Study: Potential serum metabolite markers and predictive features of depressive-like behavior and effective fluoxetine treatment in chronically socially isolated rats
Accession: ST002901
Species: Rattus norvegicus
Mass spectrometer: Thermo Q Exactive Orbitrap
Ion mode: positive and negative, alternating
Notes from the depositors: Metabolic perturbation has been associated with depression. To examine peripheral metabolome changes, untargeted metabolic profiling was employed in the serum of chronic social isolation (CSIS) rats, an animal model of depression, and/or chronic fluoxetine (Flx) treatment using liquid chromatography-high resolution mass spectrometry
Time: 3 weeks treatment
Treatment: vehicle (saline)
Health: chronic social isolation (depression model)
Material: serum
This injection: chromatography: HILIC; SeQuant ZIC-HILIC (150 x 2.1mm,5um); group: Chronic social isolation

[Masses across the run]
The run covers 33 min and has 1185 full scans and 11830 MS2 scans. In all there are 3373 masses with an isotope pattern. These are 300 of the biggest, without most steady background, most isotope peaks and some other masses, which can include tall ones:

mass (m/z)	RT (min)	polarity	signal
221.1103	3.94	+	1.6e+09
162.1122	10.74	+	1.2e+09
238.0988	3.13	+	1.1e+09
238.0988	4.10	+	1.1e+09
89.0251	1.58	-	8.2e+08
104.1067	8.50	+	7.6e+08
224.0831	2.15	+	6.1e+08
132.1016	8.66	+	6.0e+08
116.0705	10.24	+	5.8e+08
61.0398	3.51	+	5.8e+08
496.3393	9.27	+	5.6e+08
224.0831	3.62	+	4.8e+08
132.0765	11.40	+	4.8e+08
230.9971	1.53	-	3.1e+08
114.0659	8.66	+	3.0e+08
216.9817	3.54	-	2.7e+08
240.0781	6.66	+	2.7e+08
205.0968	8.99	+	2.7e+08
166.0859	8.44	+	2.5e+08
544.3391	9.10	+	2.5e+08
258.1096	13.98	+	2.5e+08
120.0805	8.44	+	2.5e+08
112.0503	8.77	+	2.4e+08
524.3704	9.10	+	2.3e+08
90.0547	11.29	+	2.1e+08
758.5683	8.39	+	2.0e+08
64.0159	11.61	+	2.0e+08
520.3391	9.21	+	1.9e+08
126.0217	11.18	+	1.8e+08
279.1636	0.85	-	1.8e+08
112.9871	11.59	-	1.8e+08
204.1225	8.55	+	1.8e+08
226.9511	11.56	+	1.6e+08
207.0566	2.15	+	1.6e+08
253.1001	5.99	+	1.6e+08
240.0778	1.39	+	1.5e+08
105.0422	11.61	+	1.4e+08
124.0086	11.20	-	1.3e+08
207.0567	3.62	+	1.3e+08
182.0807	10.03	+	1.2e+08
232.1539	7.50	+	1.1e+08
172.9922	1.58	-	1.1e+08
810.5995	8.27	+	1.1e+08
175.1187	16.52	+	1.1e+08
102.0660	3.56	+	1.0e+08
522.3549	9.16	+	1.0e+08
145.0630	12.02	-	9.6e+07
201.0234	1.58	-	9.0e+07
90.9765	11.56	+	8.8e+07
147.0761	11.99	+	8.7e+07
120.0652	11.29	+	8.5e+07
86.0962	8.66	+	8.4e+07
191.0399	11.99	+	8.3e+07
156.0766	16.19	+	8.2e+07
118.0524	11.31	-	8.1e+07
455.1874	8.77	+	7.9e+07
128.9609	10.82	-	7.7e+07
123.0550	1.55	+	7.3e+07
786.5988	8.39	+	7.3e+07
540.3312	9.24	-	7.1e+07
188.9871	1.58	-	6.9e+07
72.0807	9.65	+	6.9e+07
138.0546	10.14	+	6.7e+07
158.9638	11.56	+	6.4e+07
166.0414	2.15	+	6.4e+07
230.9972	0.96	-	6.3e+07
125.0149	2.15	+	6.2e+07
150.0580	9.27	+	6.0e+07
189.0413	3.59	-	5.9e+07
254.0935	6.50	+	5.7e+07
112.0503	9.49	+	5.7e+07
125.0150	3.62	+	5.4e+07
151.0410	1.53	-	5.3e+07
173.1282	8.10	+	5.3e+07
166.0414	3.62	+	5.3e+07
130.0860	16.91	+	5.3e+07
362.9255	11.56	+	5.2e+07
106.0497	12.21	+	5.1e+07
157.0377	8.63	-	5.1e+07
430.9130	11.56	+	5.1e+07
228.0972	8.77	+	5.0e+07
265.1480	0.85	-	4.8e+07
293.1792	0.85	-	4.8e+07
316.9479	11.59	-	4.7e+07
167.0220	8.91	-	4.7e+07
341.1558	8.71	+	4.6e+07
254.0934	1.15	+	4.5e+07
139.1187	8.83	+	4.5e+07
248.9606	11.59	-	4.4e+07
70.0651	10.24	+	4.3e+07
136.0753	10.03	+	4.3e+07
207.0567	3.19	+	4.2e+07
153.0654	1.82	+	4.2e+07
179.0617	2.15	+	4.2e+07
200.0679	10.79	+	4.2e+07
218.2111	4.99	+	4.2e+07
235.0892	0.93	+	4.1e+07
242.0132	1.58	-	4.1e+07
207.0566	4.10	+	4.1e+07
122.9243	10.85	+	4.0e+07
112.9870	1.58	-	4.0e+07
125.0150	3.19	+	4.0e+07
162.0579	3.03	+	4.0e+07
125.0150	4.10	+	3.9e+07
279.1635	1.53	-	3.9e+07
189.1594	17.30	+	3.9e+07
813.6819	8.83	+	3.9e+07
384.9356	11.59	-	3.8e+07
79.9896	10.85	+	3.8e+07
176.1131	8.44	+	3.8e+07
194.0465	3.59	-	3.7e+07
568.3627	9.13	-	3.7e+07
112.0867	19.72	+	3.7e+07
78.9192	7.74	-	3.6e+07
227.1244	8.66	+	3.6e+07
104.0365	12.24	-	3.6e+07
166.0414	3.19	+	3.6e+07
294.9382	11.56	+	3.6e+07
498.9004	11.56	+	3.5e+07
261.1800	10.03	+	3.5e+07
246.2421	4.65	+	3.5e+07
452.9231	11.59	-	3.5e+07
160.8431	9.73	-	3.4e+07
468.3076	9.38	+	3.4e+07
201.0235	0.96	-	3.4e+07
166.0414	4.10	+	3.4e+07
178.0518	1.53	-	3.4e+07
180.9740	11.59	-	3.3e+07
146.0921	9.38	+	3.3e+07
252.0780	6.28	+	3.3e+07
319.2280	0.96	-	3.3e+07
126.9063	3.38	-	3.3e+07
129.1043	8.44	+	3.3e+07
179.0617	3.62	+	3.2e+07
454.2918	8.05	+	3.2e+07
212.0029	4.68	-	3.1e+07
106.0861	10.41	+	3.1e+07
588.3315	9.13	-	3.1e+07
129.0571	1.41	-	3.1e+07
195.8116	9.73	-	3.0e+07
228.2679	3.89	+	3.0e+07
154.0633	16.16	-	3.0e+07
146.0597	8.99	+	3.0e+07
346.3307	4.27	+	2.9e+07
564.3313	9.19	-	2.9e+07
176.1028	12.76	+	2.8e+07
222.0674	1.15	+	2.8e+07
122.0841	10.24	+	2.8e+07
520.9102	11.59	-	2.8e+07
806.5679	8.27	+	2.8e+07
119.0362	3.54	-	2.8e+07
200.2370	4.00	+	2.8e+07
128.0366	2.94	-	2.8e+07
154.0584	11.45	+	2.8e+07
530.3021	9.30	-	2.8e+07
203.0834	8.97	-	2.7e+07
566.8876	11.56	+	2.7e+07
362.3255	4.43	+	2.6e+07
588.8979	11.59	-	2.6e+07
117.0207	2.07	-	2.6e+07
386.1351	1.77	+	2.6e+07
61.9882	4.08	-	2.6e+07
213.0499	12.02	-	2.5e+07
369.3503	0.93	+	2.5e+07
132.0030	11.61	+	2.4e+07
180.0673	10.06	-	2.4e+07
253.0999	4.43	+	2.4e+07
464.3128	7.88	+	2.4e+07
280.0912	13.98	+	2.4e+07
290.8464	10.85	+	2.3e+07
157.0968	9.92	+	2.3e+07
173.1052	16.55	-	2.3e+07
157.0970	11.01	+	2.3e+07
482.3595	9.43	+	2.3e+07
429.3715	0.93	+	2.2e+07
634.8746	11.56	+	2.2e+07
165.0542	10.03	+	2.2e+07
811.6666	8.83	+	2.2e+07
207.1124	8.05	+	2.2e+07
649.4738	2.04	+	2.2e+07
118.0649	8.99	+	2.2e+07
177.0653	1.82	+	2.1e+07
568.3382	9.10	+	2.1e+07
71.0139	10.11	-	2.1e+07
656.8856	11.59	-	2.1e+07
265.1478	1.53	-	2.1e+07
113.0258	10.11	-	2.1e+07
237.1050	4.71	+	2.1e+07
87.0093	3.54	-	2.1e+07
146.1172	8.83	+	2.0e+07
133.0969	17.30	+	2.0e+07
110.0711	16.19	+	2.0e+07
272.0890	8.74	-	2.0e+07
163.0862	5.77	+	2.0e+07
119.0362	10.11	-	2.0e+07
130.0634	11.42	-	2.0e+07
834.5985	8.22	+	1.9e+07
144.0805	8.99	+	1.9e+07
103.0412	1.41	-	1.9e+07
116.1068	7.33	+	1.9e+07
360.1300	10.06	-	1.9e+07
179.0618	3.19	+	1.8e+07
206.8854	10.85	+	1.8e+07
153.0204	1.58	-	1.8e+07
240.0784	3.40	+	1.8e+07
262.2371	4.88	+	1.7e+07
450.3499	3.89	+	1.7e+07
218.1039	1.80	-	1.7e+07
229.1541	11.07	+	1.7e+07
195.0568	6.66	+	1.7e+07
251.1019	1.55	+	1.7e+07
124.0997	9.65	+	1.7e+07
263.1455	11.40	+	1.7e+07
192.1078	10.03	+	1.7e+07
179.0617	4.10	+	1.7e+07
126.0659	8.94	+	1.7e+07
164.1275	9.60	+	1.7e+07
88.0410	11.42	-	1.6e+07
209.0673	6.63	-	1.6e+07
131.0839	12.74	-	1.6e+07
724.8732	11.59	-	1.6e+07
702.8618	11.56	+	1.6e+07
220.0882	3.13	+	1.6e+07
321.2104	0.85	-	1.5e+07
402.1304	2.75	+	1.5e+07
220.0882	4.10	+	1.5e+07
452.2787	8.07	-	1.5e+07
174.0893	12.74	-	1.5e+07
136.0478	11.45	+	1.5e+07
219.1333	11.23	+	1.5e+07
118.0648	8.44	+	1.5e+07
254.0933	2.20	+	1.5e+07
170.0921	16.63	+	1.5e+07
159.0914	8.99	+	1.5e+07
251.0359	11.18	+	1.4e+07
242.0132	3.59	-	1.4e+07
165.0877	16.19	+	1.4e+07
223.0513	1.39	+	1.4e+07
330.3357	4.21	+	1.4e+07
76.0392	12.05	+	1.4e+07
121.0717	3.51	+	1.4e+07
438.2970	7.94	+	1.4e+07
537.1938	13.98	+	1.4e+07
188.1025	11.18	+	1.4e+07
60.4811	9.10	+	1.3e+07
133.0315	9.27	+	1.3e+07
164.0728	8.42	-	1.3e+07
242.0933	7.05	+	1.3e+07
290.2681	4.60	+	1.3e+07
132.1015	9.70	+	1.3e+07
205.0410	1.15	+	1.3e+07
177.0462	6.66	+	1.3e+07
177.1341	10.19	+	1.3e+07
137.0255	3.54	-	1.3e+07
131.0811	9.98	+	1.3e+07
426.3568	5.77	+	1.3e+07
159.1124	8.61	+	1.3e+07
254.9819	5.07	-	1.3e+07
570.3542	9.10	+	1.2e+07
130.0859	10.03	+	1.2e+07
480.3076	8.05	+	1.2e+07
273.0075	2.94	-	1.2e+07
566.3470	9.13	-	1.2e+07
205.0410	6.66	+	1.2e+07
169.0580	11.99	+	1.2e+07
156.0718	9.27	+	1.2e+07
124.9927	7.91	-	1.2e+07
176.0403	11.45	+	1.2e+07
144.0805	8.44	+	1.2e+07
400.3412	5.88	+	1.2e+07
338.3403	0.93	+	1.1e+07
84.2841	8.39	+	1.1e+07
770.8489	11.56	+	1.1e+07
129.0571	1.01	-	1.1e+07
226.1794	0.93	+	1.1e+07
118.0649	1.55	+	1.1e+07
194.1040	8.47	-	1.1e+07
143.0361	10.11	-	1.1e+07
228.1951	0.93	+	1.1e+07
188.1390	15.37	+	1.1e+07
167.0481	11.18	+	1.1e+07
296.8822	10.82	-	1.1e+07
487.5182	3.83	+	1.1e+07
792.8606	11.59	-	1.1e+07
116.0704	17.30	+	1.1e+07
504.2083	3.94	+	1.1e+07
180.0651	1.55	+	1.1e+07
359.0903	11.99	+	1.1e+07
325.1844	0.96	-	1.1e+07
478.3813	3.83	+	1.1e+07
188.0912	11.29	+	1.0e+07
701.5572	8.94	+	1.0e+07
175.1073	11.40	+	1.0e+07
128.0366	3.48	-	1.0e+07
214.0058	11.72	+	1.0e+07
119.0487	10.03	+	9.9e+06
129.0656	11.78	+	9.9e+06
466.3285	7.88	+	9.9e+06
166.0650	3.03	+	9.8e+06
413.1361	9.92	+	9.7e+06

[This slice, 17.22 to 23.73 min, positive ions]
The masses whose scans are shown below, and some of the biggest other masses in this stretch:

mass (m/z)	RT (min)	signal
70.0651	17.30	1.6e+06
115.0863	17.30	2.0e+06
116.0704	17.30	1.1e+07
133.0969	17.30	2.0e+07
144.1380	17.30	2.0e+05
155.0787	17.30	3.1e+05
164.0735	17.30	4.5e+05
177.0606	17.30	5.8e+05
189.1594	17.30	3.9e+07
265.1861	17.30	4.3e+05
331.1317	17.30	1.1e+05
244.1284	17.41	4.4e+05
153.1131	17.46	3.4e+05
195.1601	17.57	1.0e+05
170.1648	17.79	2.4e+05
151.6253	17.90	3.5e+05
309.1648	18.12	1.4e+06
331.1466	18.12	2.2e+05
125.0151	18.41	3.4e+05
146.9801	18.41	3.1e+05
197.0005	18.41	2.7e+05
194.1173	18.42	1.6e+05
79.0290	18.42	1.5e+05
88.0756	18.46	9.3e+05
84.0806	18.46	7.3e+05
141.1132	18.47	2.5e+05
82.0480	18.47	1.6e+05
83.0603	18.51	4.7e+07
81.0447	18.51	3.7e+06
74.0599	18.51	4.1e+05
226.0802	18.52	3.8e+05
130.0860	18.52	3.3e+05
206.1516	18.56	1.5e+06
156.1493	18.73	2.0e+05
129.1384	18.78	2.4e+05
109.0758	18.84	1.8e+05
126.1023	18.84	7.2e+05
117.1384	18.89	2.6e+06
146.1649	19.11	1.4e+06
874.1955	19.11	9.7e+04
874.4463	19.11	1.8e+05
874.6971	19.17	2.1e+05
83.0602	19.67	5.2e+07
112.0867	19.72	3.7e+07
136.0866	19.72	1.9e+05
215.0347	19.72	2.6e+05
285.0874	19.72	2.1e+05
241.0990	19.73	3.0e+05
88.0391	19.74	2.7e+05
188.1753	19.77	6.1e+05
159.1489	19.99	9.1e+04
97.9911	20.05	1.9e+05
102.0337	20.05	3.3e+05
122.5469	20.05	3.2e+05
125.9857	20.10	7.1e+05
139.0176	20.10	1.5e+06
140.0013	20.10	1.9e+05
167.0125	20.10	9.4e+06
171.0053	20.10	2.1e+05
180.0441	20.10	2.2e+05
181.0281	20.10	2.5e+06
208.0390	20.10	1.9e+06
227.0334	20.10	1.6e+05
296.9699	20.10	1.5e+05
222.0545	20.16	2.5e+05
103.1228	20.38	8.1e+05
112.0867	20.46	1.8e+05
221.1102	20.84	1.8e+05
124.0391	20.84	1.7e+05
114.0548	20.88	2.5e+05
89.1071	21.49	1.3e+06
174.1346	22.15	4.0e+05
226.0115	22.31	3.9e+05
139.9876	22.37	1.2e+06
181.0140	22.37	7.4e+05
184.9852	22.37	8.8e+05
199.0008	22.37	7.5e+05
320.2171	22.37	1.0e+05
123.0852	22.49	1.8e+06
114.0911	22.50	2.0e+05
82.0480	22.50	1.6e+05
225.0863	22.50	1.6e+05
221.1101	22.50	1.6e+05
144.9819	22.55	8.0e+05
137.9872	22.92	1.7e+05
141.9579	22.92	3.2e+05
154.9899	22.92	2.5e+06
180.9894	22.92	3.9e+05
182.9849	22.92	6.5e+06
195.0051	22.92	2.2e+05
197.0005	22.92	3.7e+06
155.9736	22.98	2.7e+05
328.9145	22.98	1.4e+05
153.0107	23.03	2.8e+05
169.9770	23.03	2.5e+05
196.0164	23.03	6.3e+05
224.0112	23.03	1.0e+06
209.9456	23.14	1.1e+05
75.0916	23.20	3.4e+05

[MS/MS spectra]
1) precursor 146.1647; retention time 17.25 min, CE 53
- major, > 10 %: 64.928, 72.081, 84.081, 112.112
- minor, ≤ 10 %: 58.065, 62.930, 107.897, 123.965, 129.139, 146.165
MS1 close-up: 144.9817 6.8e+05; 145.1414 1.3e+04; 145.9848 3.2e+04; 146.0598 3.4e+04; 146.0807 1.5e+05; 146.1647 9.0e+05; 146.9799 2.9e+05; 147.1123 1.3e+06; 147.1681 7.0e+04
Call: Assigned ions: 129.139 C7H17N2+, 72.081 C4H10N+, 58.065 C3H8N+. [M+H]+ of spermidine (C7H19N3); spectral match. NCCCCNCCCN

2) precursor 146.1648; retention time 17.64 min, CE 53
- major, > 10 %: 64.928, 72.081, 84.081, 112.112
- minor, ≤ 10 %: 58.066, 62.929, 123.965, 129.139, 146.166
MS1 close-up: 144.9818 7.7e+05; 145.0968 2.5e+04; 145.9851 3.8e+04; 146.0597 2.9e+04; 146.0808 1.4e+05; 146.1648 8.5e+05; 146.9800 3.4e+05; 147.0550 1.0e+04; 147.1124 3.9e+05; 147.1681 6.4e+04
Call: Peaks explained: 72.081 C4H10N+, 58.066 C3H8N+. [M+H]+, C7H19N3, NCCCCNCCCN, spermidine [level 2]

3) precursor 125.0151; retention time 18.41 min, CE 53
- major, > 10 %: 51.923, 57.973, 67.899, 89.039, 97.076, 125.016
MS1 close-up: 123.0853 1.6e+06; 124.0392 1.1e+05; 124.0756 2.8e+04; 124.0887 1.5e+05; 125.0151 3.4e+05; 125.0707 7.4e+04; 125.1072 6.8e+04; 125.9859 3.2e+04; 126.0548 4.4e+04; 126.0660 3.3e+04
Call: Best ion formula, uncertain: C7H6Cl+. This scan alone may not settle the call.

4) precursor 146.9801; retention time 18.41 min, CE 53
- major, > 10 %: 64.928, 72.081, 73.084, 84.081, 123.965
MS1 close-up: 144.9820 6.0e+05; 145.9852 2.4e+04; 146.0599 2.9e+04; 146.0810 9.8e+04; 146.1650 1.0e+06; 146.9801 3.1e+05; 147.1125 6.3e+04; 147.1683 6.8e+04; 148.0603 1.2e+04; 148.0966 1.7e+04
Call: Reads as inorganic or metal-containing ion. This scan alone may not settle the call.

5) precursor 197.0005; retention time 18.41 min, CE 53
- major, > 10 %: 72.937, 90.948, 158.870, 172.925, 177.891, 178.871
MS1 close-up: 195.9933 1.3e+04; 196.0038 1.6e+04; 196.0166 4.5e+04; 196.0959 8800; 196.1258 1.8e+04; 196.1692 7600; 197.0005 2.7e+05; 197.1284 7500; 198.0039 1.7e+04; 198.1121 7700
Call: Reads as inorganic or metal-containing ion.

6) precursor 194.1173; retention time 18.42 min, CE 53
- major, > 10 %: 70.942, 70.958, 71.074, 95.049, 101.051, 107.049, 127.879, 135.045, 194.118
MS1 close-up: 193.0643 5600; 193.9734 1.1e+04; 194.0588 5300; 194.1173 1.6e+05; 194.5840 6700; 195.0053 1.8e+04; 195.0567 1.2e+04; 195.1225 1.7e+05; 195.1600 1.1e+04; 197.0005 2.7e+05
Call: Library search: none. No formula scored well. Precursor loses C3H9N to 135.045.

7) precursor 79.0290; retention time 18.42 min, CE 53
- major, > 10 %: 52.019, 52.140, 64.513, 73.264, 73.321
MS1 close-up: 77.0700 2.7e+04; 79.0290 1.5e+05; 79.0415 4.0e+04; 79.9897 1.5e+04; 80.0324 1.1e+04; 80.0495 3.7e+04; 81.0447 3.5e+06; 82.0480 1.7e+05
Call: Ion formula C4H3N2+; adduct and structure open. This scan alone may not settle the call.

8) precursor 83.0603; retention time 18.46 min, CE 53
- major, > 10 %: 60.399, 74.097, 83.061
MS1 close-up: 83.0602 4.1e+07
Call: Ion formula C4H7N2+; adduct and structure open. This scan alone may not settle the call.

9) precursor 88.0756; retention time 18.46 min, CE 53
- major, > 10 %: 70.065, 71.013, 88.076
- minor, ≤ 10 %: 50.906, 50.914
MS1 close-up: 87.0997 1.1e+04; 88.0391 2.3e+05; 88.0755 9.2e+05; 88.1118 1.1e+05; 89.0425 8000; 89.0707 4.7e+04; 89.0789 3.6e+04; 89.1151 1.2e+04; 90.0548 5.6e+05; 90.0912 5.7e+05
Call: Likely formula C4H9NO ([M+H]+, ion C4H10NO+).
Chance of each structure for C4H9NO [M+H]+: 2-(1-Aziridinyl)ethanol, OCCN1CC1 (0.33) | 3-aminobut-3-en-2-ol, C=C(N)C(C)O (0.07) | (1-methylaziridin-2-yl)methanol, CN1CC1CO (0.06) | other (0.54)

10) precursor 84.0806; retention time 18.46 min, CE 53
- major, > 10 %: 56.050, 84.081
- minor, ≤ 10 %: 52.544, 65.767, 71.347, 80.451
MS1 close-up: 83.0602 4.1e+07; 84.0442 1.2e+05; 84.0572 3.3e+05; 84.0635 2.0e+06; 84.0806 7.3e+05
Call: Ion formula C5H10N+; adduct and structure open. This scan alone may not settle the call. The spectrum may be mixed.
Chance of each structure for C5H9N [M+H]+: Pentanenitrile, CCCCC#N (0.13) | 2-Methylbutyronitrile, CCC(C)C#N (0.06) | other (0.81)

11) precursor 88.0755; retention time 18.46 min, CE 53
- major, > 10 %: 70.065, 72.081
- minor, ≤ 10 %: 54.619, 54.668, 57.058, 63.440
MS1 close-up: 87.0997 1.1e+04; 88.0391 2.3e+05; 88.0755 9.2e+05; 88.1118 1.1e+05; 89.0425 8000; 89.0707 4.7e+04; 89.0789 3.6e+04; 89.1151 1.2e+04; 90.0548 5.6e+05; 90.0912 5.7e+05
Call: Likely formula C4H9NO ([M+H]+, ion C4H10NO+).

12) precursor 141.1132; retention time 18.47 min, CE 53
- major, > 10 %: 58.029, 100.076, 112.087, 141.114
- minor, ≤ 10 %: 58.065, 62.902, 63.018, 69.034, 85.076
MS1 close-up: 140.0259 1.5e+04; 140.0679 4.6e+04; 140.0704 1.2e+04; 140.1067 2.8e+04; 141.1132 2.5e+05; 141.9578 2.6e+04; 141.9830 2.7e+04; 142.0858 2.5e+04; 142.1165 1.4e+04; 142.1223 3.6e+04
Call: Assigned ions: 112.087 C5H10N3+, 85.076 C4H9N2+, 58.065 C3H8N+. Ion formula C6H13N4+; adduct and structure open. Much of the strong signal is not assigned to this ion.

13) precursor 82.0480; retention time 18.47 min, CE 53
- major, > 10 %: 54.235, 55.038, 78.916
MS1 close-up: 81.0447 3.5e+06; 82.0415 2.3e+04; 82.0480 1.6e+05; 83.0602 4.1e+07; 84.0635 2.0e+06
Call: Ion formula C4H5N2+; adduct and structure open. What was isolated is the M+1 isotope of that ion.

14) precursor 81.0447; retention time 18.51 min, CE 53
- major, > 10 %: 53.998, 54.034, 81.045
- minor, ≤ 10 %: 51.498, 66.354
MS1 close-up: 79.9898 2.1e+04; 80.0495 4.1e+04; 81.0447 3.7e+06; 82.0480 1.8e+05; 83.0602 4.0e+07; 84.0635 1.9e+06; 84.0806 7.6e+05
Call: Likely formula C4H4N2 ([M+H]+, ion C4H5N2+).
Chance of each structure for C4H4N2 [M+H]+: Pyrimidine, c1cncnc1 (0.29) | Pyridazine, c1ccnnc1 (0.07) | Pyrazine, c1cnccn1 (0.07) | other (0.57)

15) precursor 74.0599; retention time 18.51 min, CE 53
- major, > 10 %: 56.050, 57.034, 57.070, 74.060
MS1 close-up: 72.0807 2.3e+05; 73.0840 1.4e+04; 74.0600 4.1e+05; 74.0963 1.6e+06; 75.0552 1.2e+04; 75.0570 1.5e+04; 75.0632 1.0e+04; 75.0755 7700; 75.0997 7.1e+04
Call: Assigned product ions: 57.034 C3H5O+, 56.050 C3H6N+. [M+H]+ of C3H7NO; best candidate, uncertain: Aminoacetone, CC(=O)CN. The spectrum may be mixed.
Chance of each structure for C3H7NO [M+H]+: Aminoacetone, CC(=O)CN (0.50) | other (0.50)

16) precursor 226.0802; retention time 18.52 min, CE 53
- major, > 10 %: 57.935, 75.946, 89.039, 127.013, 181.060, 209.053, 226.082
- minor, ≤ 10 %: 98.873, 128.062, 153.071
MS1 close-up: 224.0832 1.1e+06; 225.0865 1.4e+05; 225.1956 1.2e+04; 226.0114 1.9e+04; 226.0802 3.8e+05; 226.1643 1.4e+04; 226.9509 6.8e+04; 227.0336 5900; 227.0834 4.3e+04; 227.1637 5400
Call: Ion formula C12H15ClNO+; adduct and structure open. What was isolated is the M+2 isotope of that ion.

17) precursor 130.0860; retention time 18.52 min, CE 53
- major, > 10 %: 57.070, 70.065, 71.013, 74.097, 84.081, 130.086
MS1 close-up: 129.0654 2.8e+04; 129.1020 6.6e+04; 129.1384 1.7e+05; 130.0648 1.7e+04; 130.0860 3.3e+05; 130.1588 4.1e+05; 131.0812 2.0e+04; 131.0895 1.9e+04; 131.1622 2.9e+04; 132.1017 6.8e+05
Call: Assigned product ions: 84.081 C5H10N+, 57.070 C4H9+. Likely formula C6H11NO2 ([M+H]+, ion C6H12NO2+). The spectrum may be mixed.
Chance of each structure for C6H11NO2 [M+H]+: Pipecolic acid, O=C(O)C1CCCCN1 (0.34) | other (0.66)

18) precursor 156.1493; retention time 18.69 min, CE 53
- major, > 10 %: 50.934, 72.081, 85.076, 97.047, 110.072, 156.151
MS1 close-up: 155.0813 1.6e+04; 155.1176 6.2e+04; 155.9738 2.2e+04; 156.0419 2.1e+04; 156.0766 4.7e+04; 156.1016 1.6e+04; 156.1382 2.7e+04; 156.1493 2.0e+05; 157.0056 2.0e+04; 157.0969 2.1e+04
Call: Fragments: 85.076 C4H9N2+, 72.081 C4H10N+. Likely formula C8H17N3 ([M+H]+, ion C8H18N3+).

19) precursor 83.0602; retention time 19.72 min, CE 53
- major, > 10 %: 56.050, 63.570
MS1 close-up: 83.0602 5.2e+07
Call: [M+H]+ of C4H6N2; best candidate, uncertain: Fomepizole, Cc1cn[nH]c1. This scan alone may not settle the call.
Chance of each structure for C4H6N2 [M+H]+: Fomepizole, Cc1cn[nH]c1 (0.60) | 4-methylimidazole, Cc1cnc[nH]1 (0.08) | other (0.32)

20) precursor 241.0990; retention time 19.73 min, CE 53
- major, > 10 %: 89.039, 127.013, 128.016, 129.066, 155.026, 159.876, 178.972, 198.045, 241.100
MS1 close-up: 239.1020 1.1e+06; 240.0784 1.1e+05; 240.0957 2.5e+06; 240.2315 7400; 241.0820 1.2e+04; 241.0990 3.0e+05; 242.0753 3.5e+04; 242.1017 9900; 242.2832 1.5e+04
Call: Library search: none. No formula scored well.

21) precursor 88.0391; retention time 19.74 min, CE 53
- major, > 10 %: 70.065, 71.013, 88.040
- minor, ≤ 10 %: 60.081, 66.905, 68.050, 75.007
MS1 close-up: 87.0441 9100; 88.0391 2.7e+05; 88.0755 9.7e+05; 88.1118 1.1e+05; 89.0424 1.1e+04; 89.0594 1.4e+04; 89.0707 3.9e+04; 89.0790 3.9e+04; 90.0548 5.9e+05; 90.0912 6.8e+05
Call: Ion formula C3H6NO2+; adduct and structure open. The spectrum may be mixed.

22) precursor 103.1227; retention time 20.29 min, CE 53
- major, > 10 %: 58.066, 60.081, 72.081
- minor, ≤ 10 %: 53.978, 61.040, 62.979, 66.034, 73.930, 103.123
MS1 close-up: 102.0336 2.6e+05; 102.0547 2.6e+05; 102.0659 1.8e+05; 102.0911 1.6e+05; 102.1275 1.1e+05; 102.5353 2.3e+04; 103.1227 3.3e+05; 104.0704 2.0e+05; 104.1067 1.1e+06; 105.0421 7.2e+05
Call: Fragments: 72.081 C4H10N+, 60.081 C3H10N+, 58.066 C3H8N+. Likely formula C5H14N2 ([M+H]+, ion C5H15N2+).

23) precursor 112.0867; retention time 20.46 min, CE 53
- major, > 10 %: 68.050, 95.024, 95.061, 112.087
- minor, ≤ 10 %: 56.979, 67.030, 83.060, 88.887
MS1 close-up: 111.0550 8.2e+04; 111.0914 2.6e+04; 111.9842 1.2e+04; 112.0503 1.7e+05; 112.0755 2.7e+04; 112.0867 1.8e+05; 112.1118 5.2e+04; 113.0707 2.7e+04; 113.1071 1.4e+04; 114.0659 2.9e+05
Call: Fragments: 95.061 C5H7N2+, 68.050 C4H6N+. Ion formula C5H10N3+; adduct and structure open. Class: Organonitrogen compounds. Possibly formed in the source.

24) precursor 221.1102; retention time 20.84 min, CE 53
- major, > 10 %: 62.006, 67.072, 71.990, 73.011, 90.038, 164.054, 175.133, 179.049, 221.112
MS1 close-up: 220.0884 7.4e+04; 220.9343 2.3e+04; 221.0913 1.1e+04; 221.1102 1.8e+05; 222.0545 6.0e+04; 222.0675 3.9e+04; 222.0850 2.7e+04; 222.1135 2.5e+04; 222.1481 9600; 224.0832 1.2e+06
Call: Assigned ions: 90.038 C3H8NS+, 71.990 C2H2NS+, 62.006 CH4NS+. Likely formula C12H16N2S ([M+H]+, ion C12H17N2S+). Class: Benzene and substituted derivatives.
Chance of each structure for C12H16N2S [M+H]+: Xylazine, Cc1cccc(C)c1NC1=NCCCS1 (0.48) | other (0.52)

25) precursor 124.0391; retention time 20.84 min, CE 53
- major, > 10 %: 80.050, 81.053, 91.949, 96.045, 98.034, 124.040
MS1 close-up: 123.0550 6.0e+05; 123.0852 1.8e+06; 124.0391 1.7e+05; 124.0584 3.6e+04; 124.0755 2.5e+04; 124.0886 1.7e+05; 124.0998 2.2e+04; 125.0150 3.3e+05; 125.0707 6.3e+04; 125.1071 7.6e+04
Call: Assigned ions: 96.045 C5H6NO+, 80.050 C5H6N+. Likely formula C6H5NO2 ([M+H]+, ion C6H6NO2+).
Chance of each structure for C6H5NO2 [M+H]+: nicotinic acid, O=C(O)c1cccnc1 (0.47) | Isonicotinic acid, O=C(O)c1ccncc1 (0.15) | 2-Hydroxy-4-imino-2,5-cyclohexadienone, NC1=CC(=O)C(=O)C=C1 (0.04) | other (0.34)

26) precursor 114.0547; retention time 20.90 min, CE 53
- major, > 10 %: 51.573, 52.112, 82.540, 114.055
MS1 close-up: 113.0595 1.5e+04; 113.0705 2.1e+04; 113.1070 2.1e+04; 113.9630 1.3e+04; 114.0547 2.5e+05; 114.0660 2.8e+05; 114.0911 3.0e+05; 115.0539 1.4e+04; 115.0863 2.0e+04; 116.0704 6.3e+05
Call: Ion formula C5H8NO2+; adduct and structure open. Another ion of the same compound would help confirm this. The spectrum may be mixed.

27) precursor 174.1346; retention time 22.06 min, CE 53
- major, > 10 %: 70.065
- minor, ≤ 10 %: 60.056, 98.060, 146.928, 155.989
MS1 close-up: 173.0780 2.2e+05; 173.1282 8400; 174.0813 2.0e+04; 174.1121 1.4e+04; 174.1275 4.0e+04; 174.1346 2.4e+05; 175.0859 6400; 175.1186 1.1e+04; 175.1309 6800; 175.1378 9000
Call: Likely formula C6H15N5O ([M+H]+, ion C6H16N5O+).
Chance of each structure for C6H15N5O [M+H]+: 2-amino-5-carbamimidamidopentanimidic acid, N=C(N)NCCCC(N)C(N)=O (0.25) | other (0.75)

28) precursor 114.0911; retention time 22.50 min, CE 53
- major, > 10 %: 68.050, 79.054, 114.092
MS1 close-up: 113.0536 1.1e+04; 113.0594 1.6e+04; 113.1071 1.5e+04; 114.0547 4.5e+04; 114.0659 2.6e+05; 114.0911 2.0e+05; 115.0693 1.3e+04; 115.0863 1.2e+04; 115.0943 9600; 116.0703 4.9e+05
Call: Ion formula C6H12NO+; adduct and structure open. This scan alone may not settle the call. The spectrum may be mixed.

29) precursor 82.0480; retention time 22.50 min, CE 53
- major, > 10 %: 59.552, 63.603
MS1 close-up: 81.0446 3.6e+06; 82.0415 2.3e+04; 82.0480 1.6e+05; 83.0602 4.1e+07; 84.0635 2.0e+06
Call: Ion formula C4H5N2+; adduct and structure open. What was isolated is the M+1 isotope of that ion.

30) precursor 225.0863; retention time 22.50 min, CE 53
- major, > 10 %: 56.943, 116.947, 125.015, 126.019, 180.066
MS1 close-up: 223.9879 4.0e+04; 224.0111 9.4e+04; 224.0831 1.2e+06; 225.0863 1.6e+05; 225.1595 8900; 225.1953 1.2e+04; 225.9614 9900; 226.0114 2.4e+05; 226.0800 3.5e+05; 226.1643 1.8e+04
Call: Assigned ions: 180.066 C9H10NO3+, 126.019 C5H4NO3+. Best ion formula, uncertain: C10H13N2O4+.

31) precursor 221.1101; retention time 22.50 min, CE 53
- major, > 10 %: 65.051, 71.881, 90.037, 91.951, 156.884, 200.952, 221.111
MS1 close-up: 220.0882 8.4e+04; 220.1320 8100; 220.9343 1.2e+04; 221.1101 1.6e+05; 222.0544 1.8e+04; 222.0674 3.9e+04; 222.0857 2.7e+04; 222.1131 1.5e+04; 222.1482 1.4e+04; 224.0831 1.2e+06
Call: Best ion formula, uncertain: C12H17N2S+.

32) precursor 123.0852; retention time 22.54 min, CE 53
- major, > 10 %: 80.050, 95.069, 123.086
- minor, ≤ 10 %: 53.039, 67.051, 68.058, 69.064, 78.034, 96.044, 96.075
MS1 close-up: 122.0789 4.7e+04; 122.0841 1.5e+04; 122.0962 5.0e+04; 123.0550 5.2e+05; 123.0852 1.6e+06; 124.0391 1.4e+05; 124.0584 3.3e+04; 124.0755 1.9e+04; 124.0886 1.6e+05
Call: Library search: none. No formula scored well. Precursor loses HCN to 96.075.

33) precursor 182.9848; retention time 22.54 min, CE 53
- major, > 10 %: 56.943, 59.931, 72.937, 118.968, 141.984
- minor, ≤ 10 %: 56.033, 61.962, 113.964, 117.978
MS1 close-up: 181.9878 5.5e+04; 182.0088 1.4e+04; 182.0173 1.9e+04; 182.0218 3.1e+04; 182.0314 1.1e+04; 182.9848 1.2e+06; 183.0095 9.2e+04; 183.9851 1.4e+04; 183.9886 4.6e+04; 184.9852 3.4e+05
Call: Reads as inorganic or metal-containing ion.

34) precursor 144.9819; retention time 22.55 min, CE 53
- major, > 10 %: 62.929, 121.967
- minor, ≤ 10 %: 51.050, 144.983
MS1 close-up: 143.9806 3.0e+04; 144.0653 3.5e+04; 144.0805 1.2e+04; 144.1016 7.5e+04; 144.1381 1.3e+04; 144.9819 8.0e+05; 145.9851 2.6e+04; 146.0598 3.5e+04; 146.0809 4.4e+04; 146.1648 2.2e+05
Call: Reads as inorganic or metal-containing ion. This scan alone may not settle the call.

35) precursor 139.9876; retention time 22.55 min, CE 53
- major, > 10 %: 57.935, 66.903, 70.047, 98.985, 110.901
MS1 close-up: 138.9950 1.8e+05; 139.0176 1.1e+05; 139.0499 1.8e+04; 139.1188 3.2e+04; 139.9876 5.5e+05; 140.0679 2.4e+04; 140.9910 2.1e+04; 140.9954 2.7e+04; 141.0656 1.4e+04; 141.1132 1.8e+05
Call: Reads as inorganic or metal-containing ion.

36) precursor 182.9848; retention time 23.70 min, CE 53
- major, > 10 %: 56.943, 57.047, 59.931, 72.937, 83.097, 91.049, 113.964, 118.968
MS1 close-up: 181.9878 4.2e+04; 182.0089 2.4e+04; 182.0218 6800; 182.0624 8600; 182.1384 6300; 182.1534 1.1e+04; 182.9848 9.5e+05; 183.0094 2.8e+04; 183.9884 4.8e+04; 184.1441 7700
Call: Reads as inorganic or metal-containing ion.

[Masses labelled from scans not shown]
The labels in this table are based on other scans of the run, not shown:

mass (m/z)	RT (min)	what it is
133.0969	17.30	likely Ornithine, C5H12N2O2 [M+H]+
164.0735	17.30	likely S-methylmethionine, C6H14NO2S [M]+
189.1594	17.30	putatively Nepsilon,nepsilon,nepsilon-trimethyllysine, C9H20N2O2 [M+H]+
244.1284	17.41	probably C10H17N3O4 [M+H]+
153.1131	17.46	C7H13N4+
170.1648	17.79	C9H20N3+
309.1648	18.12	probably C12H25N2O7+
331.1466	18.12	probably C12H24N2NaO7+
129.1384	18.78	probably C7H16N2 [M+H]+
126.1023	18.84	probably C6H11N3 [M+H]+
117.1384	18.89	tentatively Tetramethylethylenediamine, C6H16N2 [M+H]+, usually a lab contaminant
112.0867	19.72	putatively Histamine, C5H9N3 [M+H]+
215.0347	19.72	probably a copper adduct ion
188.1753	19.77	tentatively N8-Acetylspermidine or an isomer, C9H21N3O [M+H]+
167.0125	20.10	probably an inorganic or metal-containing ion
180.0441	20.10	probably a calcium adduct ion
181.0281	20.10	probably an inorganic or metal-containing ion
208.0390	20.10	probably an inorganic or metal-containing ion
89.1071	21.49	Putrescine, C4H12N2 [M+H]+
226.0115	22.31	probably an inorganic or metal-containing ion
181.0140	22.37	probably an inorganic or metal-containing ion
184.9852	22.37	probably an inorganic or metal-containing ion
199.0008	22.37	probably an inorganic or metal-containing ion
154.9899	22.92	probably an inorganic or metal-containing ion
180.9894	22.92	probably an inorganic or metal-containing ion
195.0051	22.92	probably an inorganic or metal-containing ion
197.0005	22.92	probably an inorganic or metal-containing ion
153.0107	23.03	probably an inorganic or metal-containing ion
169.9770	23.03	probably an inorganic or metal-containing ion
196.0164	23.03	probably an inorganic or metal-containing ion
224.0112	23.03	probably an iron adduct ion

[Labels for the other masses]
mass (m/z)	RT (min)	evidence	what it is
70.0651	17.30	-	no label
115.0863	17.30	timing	probably [M+H-H2O]+ of the molecule that gives 133.0969 (likely Ornithine)
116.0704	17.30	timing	probably [M+H-NH3]+ of the molecule that gives 133.0969 (likely Ornithine)
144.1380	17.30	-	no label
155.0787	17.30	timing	probably [M+Na]+ of the molecule that gives 133.0969 (likely Ornithine)
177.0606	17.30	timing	probably [M+2Na-H]+ of the molecule that gives 133.0969 (likely Ornithine)
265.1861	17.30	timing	probably [2M+H]+ of the molecule that gives 133.0969 (likely Ornithine)
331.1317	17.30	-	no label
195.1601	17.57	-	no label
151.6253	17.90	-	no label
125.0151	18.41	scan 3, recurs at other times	tentatively C7H6Cl+ (perhaps background, or a peak's tail)
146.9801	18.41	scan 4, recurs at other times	probably an inorganic or metal-containing ion (perhaps background, or a peak's tail)
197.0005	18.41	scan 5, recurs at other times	probably an inorganic or metal-containing ion (perhaps background, or a peak's tail)
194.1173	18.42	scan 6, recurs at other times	no label (perhaps background, or a peak's tail)
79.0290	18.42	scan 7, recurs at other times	probably C4H3N2+ (perhaps background, or a peak's tail)
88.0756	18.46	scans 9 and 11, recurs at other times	probably C4H9NO [M+H]+ (perhaps background, or a peak's tail)
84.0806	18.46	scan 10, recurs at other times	probably C5H10N+ (the spectrum may be mixed) (perhaps background, or a peak's tail)
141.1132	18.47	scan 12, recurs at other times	probably C6H13N4+ (the spectrum may be mixed) (perhaps background, or a peak's tail)
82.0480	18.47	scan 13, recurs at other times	perhaps an isotope peak of C4H5N2+ (perhaps background, or a peak's tail)
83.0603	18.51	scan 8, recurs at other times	probably C4H7N2+ (perhaps background, or a peak's tail)
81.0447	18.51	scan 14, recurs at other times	probably C4H4N2 [M+H]+ (perhaps background, or a peak's tail)
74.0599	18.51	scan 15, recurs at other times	tentatively Aminoacetone, C3H7NO [M+H]+ (the spectrum may be mixed) (perhaps background, or a peak's tail)
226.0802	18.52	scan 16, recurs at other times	perhaps an isotope peak of C12H15ClNO+ (perhaps background, or a peak's tail)
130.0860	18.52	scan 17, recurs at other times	probably C6H11NO2 [M+H]+ (the spectrum may be mixed) (perhaps background, or a peak's tail)
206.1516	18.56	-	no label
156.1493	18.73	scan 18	probably C8H17N3 [M+H]+
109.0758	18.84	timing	probably [M+H-NH3]+ of the molecule that gives 126.1023 (C6H11N3)
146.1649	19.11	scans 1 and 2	putatively spermidine, C7H19N3 [M+H]+
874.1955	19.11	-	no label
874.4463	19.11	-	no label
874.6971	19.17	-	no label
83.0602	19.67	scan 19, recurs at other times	tentatively Fomepizole, C4H6N2 [M+H]+ (perhaps background, or a peak's tail)
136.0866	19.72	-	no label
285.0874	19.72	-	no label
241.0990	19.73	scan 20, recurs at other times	no label (perhaps background, or a peak's tail)
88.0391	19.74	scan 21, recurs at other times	probably C3H6NO2+ (the spectrum may be mixed) (perhaps background, or a peak's tail)
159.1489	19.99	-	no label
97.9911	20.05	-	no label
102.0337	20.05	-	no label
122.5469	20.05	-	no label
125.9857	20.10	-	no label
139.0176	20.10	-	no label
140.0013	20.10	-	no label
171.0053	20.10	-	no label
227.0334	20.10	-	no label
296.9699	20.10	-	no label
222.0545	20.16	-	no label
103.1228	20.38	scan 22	probably C5H14N2 [M+H]+
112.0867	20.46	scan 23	C5H10N3+
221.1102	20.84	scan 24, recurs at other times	probably C12H16N2S [M+H]+ (perhaps background, or a peak's tail)
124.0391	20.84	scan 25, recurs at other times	probably C6H5NO2 [M+H]+ (perhaps background, or a peak's tail)
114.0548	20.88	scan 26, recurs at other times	probably C5H8NO2+ (the spectrum may be mixed) (perhaps background, or a peak's tail)
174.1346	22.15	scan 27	probably C6H15N5O [M+H]+
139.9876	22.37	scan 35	probably an inorganic or metal-containing ion
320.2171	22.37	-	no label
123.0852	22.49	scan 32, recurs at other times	no label (perhaps background, or a peak's tail)
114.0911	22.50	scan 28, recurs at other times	probably C6H12NO+ (the spectrum may be mixed) (perhaps background, or a peak's tail)
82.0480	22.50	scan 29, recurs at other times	perhaps an isotope peak of C4H5N2+ (perhaps background, or a peak's tail)
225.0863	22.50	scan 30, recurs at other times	tentatively C10H13N2O4+ (perhaps background, or a peak's tail)
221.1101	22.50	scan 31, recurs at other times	tentatively C12H17N2S+ (perhaps background, or a peak's tail)
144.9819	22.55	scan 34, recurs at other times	probably an inorganic or metal-containing ion (perhaps background, or a peak's tail)
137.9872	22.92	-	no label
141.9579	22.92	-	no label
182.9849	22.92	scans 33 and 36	probably an inorganic or metal-containing ion
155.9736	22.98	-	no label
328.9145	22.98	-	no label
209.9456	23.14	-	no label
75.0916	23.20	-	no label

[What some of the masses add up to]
- At 17.30 min, 6 masses probably come from one molecule, likely Ornithine (C5H12N2O2): 133.0969 [M+H]+, 155.0787 [M+Na]+, 115.0863 [M+H-H2O]+, 177.0606 [M+2Na-H]+, 265.1861 [2M+H]+ and 116.0704 [M+H-NH3]+.
- At 18.84 min, 2 masses probably come from one molecule, C6H11N3: 126.1023 [M+H]+ and 109.0758 [M+H-NH3]+.